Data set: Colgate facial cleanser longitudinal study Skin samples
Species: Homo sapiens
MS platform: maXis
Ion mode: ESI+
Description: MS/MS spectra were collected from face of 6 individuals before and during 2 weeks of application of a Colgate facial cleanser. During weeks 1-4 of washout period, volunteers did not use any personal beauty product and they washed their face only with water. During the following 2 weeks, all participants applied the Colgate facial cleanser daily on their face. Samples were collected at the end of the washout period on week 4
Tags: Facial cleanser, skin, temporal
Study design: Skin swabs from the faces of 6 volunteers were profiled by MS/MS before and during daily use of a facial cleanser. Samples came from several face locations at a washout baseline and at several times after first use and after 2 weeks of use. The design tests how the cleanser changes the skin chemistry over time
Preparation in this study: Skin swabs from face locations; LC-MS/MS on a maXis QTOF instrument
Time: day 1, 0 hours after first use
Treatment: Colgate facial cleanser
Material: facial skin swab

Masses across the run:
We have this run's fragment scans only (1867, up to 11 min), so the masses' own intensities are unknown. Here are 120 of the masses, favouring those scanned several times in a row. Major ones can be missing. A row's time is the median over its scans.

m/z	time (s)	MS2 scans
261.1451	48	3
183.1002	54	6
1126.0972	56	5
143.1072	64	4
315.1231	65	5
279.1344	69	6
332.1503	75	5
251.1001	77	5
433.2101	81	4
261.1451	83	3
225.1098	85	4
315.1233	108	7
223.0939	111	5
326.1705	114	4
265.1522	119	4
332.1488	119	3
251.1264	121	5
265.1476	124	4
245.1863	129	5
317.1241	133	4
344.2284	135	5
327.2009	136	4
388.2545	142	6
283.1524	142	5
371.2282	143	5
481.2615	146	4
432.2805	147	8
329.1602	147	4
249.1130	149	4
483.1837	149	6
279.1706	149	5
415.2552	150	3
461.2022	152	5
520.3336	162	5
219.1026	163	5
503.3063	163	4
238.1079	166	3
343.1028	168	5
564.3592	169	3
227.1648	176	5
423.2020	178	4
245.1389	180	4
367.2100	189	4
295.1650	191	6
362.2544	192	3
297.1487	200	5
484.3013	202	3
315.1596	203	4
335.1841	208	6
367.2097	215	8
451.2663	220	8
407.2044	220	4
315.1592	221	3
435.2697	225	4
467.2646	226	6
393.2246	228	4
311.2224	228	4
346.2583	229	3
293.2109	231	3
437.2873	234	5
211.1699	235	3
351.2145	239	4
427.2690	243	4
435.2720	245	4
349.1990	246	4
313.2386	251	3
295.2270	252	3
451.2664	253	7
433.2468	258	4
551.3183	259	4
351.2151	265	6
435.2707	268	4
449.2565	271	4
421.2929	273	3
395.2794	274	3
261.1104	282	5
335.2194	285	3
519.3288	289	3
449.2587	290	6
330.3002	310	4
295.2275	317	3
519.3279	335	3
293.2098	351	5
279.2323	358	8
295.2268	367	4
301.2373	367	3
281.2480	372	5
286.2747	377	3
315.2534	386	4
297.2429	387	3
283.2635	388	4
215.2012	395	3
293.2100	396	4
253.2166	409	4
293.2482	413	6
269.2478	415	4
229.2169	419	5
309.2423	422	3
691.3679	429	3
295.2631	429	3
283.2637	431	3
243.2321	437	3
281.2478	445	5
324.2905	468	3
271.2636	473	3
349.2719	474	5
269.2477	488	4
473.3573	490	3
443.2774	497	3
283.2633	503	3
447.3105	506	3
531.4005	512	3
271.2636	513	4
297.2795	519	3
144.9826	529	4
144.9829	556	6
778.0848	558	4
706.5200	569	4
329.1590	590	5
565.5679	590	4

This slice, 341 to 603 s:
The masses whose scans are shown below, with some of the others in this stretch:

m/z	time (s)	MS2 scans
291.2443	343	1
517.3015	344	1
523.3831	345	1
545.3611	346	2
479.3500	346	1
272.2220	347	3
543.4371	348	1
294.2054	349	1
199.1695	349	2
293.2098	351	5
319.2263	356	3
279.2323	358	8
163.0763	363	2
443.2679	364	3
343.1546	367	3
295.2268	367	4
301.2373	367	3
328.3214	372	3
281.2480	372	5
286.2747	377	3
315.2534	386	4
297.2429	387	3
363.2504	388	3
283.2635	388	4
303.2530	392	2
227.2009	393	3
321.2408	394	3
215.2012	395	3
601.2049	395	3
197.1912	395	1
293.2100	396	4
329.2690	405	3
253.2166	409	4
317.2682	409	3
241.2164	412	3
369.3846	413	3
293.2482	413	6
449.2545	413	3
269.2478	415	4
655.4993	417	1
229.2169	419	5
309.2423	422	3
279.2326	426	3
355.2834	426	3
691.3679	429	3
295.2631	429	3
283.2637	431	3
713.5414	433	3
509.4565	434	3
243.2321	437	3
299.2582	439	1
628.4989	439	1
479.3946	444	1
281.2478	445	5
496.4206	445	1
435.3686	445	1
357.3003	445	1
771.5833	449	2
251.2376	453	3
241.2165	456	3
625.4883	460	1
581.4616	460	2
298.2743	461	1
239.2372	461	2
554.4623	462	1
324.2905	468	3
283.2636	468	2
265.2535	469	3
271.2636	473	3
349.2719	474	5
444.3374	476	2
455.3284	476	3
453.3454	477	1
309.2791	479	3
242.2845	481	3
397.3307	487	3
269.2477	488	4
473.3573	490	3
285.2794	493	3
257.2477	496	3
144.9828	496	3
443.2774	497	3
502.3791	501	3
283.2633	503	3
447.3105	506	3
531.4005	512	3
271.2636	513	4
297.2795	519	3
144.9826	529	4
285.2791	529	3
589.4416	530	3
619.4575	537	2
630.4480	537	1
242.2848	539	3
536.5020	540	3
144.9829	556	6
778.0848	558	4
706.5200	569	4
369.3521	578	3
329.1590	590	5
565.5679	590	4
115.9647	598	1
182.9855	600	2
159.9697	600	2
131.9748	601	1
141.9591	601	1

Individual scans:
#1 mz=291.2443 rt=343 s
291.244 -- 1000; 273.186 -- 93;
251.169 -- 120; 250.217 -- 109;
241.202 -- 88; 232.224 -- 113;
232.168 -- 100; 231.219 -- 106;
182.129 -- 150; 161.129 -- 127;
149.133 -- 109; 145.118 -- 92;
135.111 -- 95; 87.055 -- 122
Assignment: Ion formula C18H31N2O+; adduct and structure open. This scan alone may not settle the call.

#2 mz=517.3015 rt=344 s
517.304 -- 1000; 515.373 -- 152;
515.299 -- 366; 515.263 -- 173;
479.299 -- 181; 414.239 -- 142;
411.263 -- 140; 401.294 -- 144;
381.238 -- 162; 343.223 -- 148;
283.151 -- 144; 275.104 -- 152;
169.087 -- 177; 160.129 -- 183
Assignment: Ion formula probably C23H49O10S+. This scan alone may not settle the call.

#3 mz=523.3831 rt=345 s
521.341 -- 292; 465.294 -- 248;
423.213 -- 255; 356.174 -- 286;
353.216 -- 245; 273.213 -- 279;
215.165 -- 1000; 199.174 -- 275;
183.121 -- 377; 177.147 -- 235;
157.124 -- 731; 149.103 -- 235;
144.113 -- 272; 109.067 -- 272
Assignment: Ion formula probably C27H55O9+. This scan alone may not settle the call. Much of the strong signal is not assigned to this ion.

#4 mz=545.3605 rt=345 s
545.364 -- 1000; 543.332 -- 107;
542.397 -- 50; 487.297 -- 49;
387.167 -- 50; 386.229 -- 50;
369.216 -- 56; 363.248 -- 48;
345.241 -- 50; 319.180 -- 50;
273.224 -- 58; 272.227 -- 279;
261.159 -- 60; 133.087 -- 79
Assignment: Ion formula probably C27H54NaO9+. This ion alone may not settle the call.

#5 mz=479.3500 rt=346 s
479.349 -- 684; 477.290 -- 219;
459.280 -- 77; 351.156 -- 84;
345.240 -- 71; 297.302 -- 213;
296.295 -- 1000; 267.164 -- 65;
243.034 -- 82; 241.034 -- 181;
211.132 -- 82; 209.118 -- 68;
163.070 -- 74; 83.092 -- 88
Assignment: Likely CCCCCCCCCCCCCCCC(=O)NCCC[N+](C)(C)CC(O)CS(=O)(=O)[O-] or a close isomer (C24H50N2O5S, [M+H]+). This scan alone may not settle the call. Estimated probability 0.74.
Peaks: 209.118 C12H17O3+; 211.132 C12H19O3+; 267.164 C12H27O4S+; 296.295 C19H38NO+; 345.240 C17H33N2O5+; 479.349 precursor

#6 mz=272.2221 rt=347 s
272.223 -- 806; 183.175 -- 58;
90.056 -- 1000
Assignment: Ion formula C15H30NO3+; adduct and structure open. Estimated probability 1.00. Class: Carboxylic acids and derivatives.
Peaks: 90.056 C3H8NO2+; 183.175 C12H23O+ (C3H7NO2 lost); 272.223 precursor

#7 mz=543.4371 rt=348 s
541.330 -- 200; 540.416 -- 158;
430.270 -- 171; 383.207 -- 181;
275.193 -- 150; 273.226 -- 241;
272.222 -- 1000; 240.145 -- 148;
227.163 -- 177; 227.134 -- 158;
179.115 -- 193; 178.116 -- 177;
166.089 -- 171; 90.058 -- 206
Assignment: Ion formula probably C30H59N2O6+. This scan alone may not settle the call.

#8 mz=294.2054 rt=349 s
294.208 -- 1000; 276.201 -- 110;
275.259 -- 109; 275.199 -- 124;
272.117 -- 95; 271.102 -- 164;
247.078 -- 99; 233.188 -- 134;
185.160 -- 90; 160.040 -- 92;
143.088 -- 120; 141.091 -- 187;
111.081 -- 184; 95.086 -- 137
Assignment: Ion formula C17H28NO3+; adduct and structure open.

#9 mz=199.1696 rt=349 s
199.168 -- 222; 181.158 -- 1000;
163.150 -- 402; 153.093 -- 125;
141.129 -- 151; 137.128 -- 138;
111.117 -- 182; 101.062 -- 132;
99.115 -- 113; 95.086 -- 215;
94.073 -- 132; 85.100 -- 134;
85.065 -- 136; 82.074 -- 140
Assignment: [M+H]+ of C12H22O2; a weak lead is 5-Dodecanolide, CCCCCCCC1CCCC(=O)O1 or something close to it. Estimated probability 0.65. Class: Lactones.
Peaks: 85.065 C5H9O+; 95.086 C7H11+; 111.117 C8H15+ (C4H8O2 lost); 141.129 C9H17O+ (C3H6O lost); 181.158 C12H21O+ (H2O lost); 199.168 precursor
Possible structures for C12H22O2 [M+H]+ (probability): 5-Dodecanolide, CCCCCCCC1CCCC(=O)O1 0.34; 9-butyloxonan-2-one, CCCCC1CCCCCCC(=O)O1 0.07; 6-hexyl-4-methyloxan-2-one, CCCCCCC1CC(C)CC(=O)O1 0.05; gamma-Dodecalactone, CCCCCCCCC1CCC(=O)O1 0.03; other 0.51

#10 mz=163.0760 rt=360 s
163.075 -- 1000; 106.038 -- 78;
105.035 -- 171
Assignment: Ion formula C10H11O2+; adduct and structure open. Possibly formed in the source. Estimated probability 1.00.
Peaks: 105.035 C7H5O+ (C3H6O lost); 163.075 precursor

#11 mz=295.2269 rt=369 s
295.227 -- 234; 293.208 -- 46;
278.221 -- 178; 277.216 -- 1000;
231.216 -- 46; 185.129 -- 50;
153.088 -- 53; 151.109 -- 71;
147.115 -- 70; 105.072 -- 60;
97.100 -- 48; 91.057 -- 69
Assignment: Likely formula C18H30O3 ([M+H]+, ion C18H31O3+). Estimated probability 0.92.
Peaks: 97.100 C7H13+; 277.216 C18H29O2+ (H2O lost); 295.227 precursor

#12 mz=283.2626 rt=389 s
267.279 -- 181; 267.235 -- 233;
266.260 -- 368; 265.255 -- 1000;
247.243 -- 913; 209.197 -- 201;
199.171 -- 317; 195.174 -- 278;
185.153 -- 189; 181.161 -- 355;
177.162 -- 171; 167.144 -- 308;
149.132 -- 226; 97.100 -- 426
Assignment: Ion formula C18H35O2+; adduct and structure open. Estimated probability 1.00.
Peaks: 149.132 C11H17+; 167.144 C11H19O+; 185.153 C11H21O2+ (C7H14 lost); 195.174 C13H23O+ (C5H12O lost); 199.171 C12H23O2+ (C6H12 lost); 247.243 C18H31+ (2 H2O lost); 265.255 C18H33O+ (H2O lost); 267.235 C17H31O2+ (CH4 lost)

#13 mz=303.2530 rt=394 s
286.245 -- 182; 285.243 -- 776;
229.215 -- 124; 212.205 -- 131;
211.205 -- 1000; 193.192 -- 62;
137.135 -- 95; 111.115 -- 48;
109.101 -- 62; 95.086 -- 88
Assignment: [M+H]+ of C17H34O4. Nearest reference: MG 14:0; the fit is partial.
Peaks: 95.086 C7H11+; 109.101 C8H13+; 211.205 C14H27O+ (C3H8O3 lost); 229.215 C14H29O2+ (C3H6O2 lost); 285.243 C17H33O3+ (H2O lost)

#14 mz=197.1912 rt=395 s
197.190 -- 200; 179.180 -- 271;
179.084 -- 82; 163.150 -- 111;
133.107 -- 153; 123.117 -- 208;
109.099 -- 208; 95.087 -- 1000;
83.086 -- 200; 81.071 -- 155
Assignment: Ion formula C13H25O+; adduct and structure open. Estimated probability 1.00.
Peaks: 81.071 C6H9+; 83.086 C6H11+; 95.087 C7H11+; 123.117 C9H15+ (C4H10O lost); 163.150 C12H19+; 179.180 C13H23+ (H2O lost); 197.190 precursor

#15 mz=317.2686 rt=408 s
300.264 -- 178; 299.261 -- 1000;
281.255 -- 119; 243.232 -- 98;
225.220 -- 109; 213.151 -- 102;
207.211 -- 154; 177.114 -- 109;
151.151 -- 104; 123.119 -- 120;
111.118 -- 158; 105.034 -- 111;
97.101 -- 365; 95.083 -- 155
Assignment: Likely formula C18H36O4 ([M+H]+, ion C18H37O4+). Estimated probability 0.93.
Peaks: 97.101 C7H13+; 111.118 C8H15+; 123.119 C9H15+; 207.211 C15H27+; 243.232 C15H31O2+ (C3H6O2 lost); 299.261 C18H35O3+ (H2O lost)

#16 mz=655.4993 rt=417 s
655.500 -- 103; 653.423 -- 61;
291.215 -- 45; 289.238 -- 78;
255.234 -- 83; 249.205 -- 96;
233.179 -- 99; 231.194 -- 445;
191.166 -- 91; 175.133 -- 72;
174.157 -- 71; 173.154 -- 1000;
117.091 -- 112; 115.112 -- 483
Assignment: Likely formula C34H70O11 ([M+H]+, ion C34H71O11+). Estimated probability 0.95. Class: Organooxygen compounds.
Peaks: 115.112 C7H15O+; 117.091 C6H13O2+; 173.154 C10H21O2+; 175.133 C9H19O3+; 231.194 C13H27O3+; 249.205 C13H29O4+; 255.234 C16H31O2+; 289.238 C16H33O4+; 655.500 precursor
Possible structures for C34H70O11 [M+H]+ (probability): CCCCOC(C)COC(C)COC(C)COC(C)COC(C)COC(C)COC(C)COC(C)COC(C)COC(C)CO 0.23; CCCCOCC(C)OCC(C)OCC(C)OCC(C)OCC(C)OCC(C)OCC(C)OCC(C)OCC(C)OCC(C)O (in silico) 0.08; other 0.69

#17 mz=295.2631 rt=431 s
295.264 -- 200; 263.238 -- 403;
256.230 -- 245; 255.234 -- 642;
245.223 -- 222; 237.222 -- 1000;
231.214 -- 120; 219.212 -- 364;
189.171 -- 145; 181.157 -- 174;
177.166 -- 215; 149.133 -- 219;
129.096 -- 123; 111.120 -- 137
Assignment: Ion formula C19H35O2+; adduct and structure open. Estimated probability 0.92.
Peaks: 149.133 C11H17+; 219.212 C16H27+ (C3H8O2 lost); 237.222 C16H29O+ (C3H6O lost); 255.234 C16H31O2+ (C3H4 lost); 263.238 C18H31O+ (CH4O lost); 295.264 precursor

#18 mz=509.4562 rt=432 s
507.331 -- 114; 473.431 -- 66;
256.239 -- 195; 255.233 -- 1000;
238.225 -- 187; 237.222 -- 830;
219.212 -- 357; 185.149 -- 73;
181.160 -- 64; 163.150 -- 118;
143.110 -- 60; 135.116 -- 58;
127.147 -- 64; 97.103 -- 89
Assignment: Ion formula C32H61O4+; adduct and structure open. Estimated probability 1.00.
Peaks: 97.103 C7H13+; 135.116 C10H15+; 181.160 C12H21O+; 219.212 C16H27+; 237.222 C16H29O+; 255.233 C16H31O2+

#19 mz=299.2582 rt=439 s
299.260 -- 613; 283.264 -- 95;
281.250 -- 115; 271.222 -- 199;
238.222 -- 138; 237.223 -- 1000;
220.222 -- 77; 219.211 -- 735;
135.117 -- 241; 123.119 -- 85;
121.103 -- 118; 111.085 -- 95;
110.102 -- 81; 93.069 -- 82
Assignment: Ion formula C18H35O3+; adduct and structure open. Estimated probability 1.00.
Peaks: 93.069 C7H9+; 121.103 C9H13+; 135.117 C10H15+; 219.211 C16H27+; 237.223 C16H29O+ (C2H6O2 lost); 281.250 C18H33O2+ (H2O lost); 299.260 precursor

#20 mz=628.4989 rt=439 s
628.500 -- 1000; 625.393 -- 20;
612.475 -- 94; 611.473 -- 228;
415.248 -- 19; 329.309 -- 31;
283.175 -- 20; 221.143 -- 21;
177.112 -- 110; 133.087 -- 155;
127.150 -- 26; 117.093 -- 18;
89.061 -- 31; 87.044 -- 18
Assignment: Likely formula C32H66O10 ([M+NH4]+, ion C32H70NO10+). Estimated probability 0.93. Class: Organooxygen compounds.
Peaks: 87.044 C4H7O2+; 89.061 C4H9O2+; 117.093 C6H13O2+; 133.087 C6H13O3+; 177.112 C8H17O4+; 283.175 C12H27O7+; 611.473 C32H67O10+ (NH3 lost); 628.500 precursor
Possible structures for C32H66O10 [M+NH4]+ (probability): CCCCCCCCCCCCCCOCCOCCOCCOCCOCCOCCOCCOCCOCCO 0.47; other 0.53

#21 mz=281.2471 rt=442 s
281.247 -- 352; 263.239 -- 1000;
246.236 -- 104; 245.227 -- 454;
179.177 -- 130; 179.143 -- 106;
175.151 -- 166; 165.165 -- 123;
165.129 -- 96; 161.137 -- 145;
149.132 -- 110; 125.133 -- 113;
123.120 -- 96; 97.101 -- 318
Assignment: Ion formula C18H33O2+; adduct and structure open. Estimated probability 1.00. Class: Fatty Acyls.
Peaks: 97.101 C7H13+; 125.133 C9H17+; 149.132 C11H17+; 165.165 C12H21+; 179.143 C12H19O+; 245.227 C18H29+ (2 H2O lost); 263.239 C18H31O+ (H2O lost); 281.247 precursor

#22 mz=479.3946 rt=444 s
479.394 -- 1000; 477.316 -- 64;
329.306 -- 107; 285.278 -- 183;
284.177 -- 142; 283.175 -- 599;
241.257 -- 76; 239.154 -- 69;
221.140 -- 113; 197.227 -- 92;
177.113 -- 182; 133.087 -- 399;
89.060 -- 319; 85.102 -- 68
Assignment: Likely formula C26H54O7 ([M+H]+, ion C26H55O7+). Estimated probability 0.95.
Peaks: 85.102 C6H13+; 197.227 C14H29+; 283.175 C12H27O7+; 285.278 C18H37O2+; 329.306 C20H41O3+; 479.394 precursor
Possible structures for C26H54O7 [M+H]+ (probability): 3,6,9,12,15,18-Hexaoxadotriacontan-1-ol, CCCCCCCCCCCCCCOCCOCCOCCOCCOCCOCCO 0.47; other 0.53

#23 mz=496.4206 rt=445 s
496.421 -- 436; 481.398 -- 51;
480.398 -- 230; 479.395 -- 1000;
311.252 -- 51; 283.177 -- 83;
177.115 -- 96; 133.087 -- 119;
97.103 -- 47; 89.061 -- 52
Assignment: Elutes with scan 22, and together they fit one molecule, C26H54O7, as [M+H]+ there and [M+NH4]+ here. [M+NH4]+ of C26H54O7; a weak lead is 3,6,9,12,15,18-Hexaoxadotriacontan-1-ol, CCCCCCCCCCCCCCOCCOCCOCCOCCOCCOCCO or something close to it. Estimated probability 0.63. Class: Organooxygen compounds.
Peaks: 283.177 C12H27O7+; 479.395 C26H55O7+ (NH3 lost); 496.421 precursor

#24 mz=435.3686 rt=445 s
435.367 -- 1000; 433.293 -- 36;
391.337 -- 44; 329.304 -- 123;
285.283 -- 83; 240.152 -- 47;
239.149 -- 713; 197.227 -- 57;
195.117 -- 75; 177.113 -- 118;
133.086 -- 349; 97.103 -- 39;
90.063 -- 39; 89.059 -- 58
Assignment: Likely formula C24H50O6 ([M+H]+, ion C24H51O6+). Estimated probability 0.94. Class: Organooxygen compounds.
Peaks: 197.227 C14H29+; 239.149 C10H23O6+; 329.304 C20H41O3+; 435.367 precursor
Possible structures for C24H50O6 [M+H]+ (probability): CCCCCCCCCCCCCCOCCOCCOCCOCCOCCO 0.37; other 0.63

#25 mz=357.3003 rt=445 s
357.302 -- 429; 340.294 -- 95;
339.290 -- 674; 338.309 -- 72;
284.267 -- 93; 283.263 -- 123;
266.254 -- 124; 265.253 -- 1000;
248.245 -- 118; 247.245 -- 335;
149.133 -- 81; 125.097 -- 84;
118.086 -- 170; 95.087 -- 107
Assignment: Likely formula C21H40O4 ([M+H]+, ion C21H41O4+). Estimated probability 0.96.
Peaks: 95.087 C7H11+; 125.097 C8H13O+; 149.133 C11H17+; 247.245 C18H31+; 265.253 C18H33O+ (C3H8O3 lost); 283.263 C18H35O2+ (C3H6O2 lost); 339.290 C21H39O3+ (H2O lost); 357.302 precursor

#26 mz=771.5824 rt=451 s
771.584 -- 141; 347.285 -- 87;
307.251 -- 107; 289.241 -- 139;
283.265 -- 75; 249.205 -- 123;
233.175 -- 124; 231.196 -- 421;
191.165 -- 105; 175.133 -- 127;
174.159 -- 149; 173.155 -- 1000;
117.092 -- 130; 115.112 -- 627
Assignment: Likely formula C40H82O13 ([M+H]+, ion C40H83O13+). Estimated probability 0.95.
Peaks: 115.112 C7H15O+; 117.092 C6H13O2+; 173.155 C10H21O2+; 175.133 C9H19O3+; 191.165 C10H23O3+; 231.196 C13H27O3+; 233.175 C12H25O4+; 283.265 C18H35O2+; 307.251 C16H35O5+; 771.584 precursor
Possible structures for C40H82O13 [M+H]+ (probability): CCCCOC(C)COC(C)COC(C)COC(C)COC(C)COC(C)COC(C)COC(C)COC(C)COC(C)COC(C)COC(C)CO 0.14; CCCCOCC(C)OCC(C)OCC(C)OCC(C)OCC(C)OCC(C)OCC(C)OCC(C)OCC(C)OCC(C)OCC(C)OCC(C)O 0.13; other 0.73

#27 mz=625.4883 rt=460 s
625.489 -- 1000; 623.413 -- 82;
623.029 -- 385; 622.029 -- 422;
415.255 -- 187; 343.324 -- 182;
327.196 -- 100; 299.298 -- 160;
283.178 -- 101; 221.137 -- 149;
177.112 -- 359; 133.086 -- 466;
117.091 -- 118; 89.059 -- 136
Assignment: Likely formula C33H68O10 ([M+H]+, ion C33H69O10+). Estimated probability 0.94. Class: Organooxygen compounds.
Peaks: 89.059 C4H9O2+; 117.091 C6H13O2+; 133.086 C6H13O3+; 177.112 C8H17O4+; 283.178 C12H27O7+; 299.298 C19H39O2+; 343.324 C21H43O3+; 415.255 C18H39O10+; 625.489 precursor
Possible structures for C33H68O10 [M+H]+ (probability): CCCCCCCCCCCCCCCOCCOCCOCCOCCOCCOCCOCCOCCOCCO 0.34; other 0.66

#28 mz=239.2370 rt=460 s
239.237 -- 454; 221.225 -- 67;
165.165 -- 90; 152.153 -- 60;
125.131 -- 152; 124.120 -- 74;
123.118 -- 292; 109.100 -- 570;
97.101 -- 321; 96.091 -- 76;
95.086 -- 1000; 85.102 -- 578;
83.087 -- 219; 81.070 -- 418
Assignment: Ion formula C16H31O+; adduct and structure open. Estimated probability 1.00. Class: Fatty Acyls.
Peaks: 81.070 C6H9+; 83.087 C6H11+; 85.102 C6H13+; 95.086 C7H11+; 97.101 C7H13+; 109.100 C8H13+; 123.118 C9H15+; 165.165 C12H21+ (C4H10O lost); 221.225 C16H29+ (H2O lost); 239.237 precursor

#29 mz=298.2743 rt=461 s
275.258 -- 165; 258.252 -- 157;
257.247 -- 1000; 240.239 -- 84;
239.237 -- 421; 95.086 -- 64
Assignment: Ion formula C18H36NO2+; adduct and structure open. Estimated probability 0.95.
Peaks: 95.086 C7H11+; 239.237 C16H31O+ (C2H5NO lost); 257.247 C16H33O2+ (C2H3N lost)

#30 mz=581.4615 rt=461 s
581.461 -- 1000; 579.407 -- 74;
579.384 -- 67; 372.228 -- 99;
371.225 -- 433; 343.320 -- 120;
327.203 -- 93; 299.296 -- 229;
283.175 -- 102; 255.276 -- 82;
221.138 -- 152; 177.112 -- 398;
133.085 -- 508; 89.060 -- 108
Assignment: Likely formula C31H64O9 ([M+H]+, ion C31H65O9+). Estimated probability 0.93. Class: Organooxygen compounds.
Peaks: 283.175 C12H27O7+; 299.296 C19H39O2+; 327.203 C14H31O8+; 343.320 C21H43O3+; 581.461 precursor
Possible structures for C31H64O9 [M+H]+ (probability): CCCCCCCCCCCCCCCOCCOCCOCCOCCOCCOCCOCCOCCO 0.28; other 0.72

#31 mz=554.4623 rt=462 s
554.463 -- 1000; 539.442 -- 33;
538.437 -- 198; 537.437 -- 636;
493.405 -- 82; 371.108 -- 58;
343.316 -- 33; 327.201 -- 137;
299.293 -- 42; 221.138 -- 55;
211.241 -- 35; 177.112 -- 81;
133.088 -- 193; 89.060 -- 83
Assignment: Ion formula C29H64NO8+; adduct and structure open. Estimated probability 0.99. Class: Organooxygen compounds.
Peaks: 327.201 C14H31O8+; 537.437 C29H61O8+ (NH3 lost); 538.437 C28H60NO8+ (CH4 lost); 554.463 precursor

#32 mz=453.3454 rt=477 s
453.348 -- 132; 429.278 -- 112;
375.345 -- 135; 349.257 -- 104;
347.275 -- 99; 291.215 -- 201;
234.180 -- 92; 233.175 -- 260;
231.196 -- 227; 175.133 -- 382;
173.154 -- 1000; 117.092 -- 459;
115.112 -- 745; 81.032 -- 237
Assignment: Ion formula probably C23H49O8+. Estimated probability 0.59.
Peaks: 115.112 C7H15O+; 117.092 C6H13O2+; 173.154 C10H21O2+; 175.133 C9H19O3+; 231.196 C13H27O3+; 233.175 C12H25O4+; 349.257 C18H37O6+; 375.345 C22H47O4+ (CH2O4 lost); 453.348 precursor
Possible structures for C23H48O8 [M+H]+ (probability): CCOC(C)COC(C)COC(C)COC(C)COC(C)COC(C)COC(C)CO 0.07; CCOCC(C)OCC(C)OCC(C)OCC(C)OCC(C)OCC(C)OCC(C)O 0.07; other 0.86

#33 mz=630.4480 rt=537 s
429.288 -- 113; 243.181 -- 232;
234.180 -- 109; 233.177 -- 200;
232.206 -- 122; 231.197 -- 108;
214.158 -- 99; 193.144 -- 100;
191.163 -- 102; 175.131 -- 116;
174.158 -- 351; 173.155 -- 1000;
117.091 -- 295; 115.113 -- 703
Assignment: Small ions: 173.155 C10H21O2+, 115.113 C7H15O+. Formula: undetermined. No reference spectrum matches.

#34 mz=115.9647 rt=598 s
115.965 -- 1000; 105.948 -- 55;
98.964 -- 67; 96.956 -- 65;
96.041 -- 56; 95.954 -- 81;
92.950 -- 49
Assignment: Likely inorganic or metal-containing ion. Estimated probability 0.80.

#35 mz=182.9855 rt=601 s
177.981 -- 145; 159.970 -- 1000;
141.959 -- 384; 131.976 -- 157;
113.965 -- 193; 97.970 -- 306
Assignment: Likely inorganic or metal-containing ion. Estimated probability 0.80.

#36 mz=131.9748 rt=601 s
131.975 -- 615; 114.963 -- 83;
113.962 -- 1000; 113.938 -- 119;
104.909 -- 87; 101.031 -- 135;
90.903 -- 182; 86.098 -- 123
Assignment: Likely inorganic or metal-containing ion. Estimated probability 0.80.

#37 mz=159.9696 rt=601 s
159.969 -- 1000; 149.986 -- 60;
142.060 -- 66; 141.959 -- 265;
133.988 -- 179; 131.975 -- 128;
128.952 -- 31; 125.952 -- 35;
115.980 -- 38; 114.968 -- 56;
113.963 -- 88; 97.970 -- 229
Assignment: Likely inorganic or metal-containing ion. Estimated probability 0.80.

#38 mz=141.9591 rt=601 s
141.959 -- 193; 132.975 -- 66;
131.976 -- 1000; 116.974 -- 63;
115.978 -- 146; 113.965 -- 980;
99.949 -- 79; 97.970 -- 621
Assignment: Likely inorganic or metal-containing ion. Estimated probability 0.80.

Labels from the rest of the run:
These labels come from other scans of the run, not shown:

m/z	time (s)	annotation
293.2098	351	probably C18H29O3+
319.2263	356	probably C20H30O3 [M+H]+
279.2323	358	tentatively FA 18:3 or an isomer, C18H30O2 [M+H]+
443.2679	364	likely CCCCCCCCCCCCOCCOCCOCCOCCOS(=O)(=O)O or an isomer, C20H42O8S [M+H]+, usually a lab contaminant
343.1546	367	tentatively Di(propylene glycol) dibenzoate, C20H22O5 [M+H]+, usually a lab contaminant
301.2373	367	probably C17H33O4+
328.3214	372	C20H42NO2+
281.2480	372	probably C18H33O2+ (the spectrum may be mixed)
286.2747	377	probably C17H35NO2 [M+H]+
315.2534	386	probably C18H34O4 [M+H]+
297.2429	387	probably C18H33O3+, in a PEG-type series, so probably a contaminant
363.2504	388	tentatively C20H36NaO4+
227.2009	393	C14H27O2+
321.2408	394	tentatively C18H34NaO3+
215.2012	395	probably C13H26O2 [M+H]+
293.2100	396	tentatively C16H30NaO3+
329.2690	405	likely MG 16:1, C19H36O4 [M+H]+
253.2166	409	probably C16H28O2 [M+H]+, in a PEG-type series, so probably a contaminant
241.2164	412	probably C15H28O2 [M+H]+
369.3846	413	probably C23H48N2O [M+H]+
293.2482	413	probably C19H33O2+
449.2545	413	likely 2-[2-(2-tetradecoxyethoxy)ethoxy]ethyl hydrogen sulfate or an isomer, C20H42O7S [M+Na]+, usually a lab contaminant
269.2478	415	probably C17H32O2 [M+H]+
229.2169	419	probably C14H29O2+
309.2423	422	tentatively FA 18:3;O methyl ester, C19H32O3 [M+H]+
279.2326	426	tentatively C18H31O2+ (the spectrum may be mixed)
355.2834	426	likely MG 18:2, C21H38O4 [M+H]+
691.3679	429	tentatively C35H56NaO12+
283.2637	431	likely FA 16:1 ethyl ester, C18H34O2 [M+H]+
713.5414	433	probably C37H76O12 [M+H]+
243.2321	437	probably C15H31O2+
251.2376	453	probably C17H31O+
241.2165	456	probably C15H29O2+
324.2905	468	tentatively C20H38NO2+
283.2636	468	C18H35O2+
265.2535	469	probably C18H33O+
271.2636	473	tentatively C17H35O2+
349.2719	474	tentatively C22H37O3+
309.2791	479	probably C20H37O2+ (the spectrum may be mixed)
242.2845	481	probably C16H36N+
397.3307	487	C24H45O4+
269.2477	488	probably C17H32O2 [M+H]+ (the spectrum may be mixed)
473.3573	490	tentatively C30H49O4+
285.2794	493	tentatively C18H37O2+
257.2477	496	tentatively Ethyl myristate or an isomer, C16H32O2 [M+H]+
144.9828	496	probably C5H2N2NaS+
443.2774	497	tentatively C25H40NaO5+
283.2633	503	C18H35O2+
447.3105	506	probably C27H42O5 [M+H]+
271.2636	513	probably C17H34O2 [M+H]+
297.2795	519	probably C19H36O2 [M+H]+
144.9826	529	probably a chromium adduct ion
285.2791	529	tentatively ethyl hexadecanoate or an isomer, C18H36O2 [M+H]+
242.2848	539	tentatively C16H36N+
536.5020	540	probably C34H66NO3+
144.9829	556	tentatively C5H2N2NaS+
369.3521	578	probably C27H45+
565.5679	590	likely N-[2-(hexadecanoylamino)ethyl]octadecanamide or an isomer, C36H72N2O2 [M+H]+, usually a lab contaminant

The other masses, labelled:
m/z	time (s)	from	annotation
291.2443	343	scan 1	probably C18H31N2O+
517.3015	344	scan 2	tentatively C23H49O10S+
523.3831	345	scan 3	tentatively C27H55O9+ (the spectrum may be mixed)
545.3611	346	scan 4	tentatively C27H54NaO9+
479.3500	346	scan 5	likely CCCCCCCCCCCCCCCC(=O)NCCC[N+](C)(C)CC(O)CS(=O)(=O)[O-] or an isomer, C24H50N2O5S [M+H]+, usually a lab contaminant
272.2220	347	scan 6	C15H30NO3+
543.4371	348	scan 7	tentatively C30H59N2O6+
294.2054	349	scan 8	probably C17H28NO3+
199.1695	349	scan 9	tentatively 5-Dodecanolide or an isomer, C12H22O2 [M+H]+
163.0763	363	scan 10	C10H11O2+
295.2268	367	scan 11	probably C18H30O3 [M+H]+
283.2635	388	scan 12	C18H35O2+
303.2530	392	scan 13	tentatively MG 14:0 or an isomer, C17H34O4 [M+H]+
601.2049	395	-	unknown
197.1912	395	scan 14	C13H25O+
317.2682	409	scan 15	probably C18H36O4 [M+H]+
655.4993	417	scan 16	probably C34H70O11 [M+H]+
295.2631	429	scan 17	C19H35O2+
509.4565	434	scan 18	C32H61O4+
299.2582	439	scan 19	C18H35O3+
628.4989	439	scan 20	probably C32H66O10 [M+NH4]+, in a PEG-type series, so probably a contaminant
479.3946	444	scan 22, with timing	probably [M+H]+ of the molecule that gives 496.4206 (tentatively 3,6,9,12,15,18-Hexaoxadotriacontan-1-ol or an isomer), usually a lab contaminant
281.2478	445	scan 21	C18H33O2+
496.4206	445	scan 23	tentatively 3,6,9,12,15,18-Hexaoxadotriacontan-1-ol or an isomer, C26H54O7 [M+NH4]+, usually a lab contaminant
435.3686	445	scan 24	probably C24H50O6 [M+H]+, in a PEG-type series, so probably a contaminant
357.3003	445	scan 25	probably C21H40O4 [M+H]+
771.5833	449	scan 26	probably C40H82O13 [M+H]+
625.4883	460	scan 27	probably C33H68O10 [M+H]+, in a PEG-type series, so probably a contaminant
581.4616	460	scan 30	probably C31H64O9 [M+H]+, in a PEG-type series, so probably a contaminant
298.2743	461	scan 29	C18H36NO2+
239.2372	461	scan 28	C16H31O+
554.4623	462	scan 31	C29H64NO8+
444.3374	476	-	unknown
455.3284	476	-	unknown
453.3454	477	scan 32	tentatively C23H49O8+
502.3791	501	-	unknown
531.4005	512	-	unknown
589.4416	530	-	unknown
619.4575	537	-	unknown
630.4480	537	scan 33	unknown
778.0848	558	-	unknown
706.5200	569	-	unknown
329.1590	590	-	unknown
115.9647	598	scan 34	probably an inorganic or metal-containing ion
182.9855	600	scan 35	probably an inorganic or metal-containing ion
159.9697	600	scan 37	probably an inorganic or metal-containing ion
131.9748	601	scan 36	probably an inorganic or metal-containing ion
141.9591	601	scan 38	probably an inorganic or metal-containing ion

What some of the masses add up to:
- At 445 s, 2 masses probably come from one molecule, tentatively 3,6,9,12,15,18-Hexaoxadotriacontan-1-ol or an isomer (C26H54O7), usually a lab contaminant: 496.4206 [M+NH4]+ and 479.3946 [M+H]+.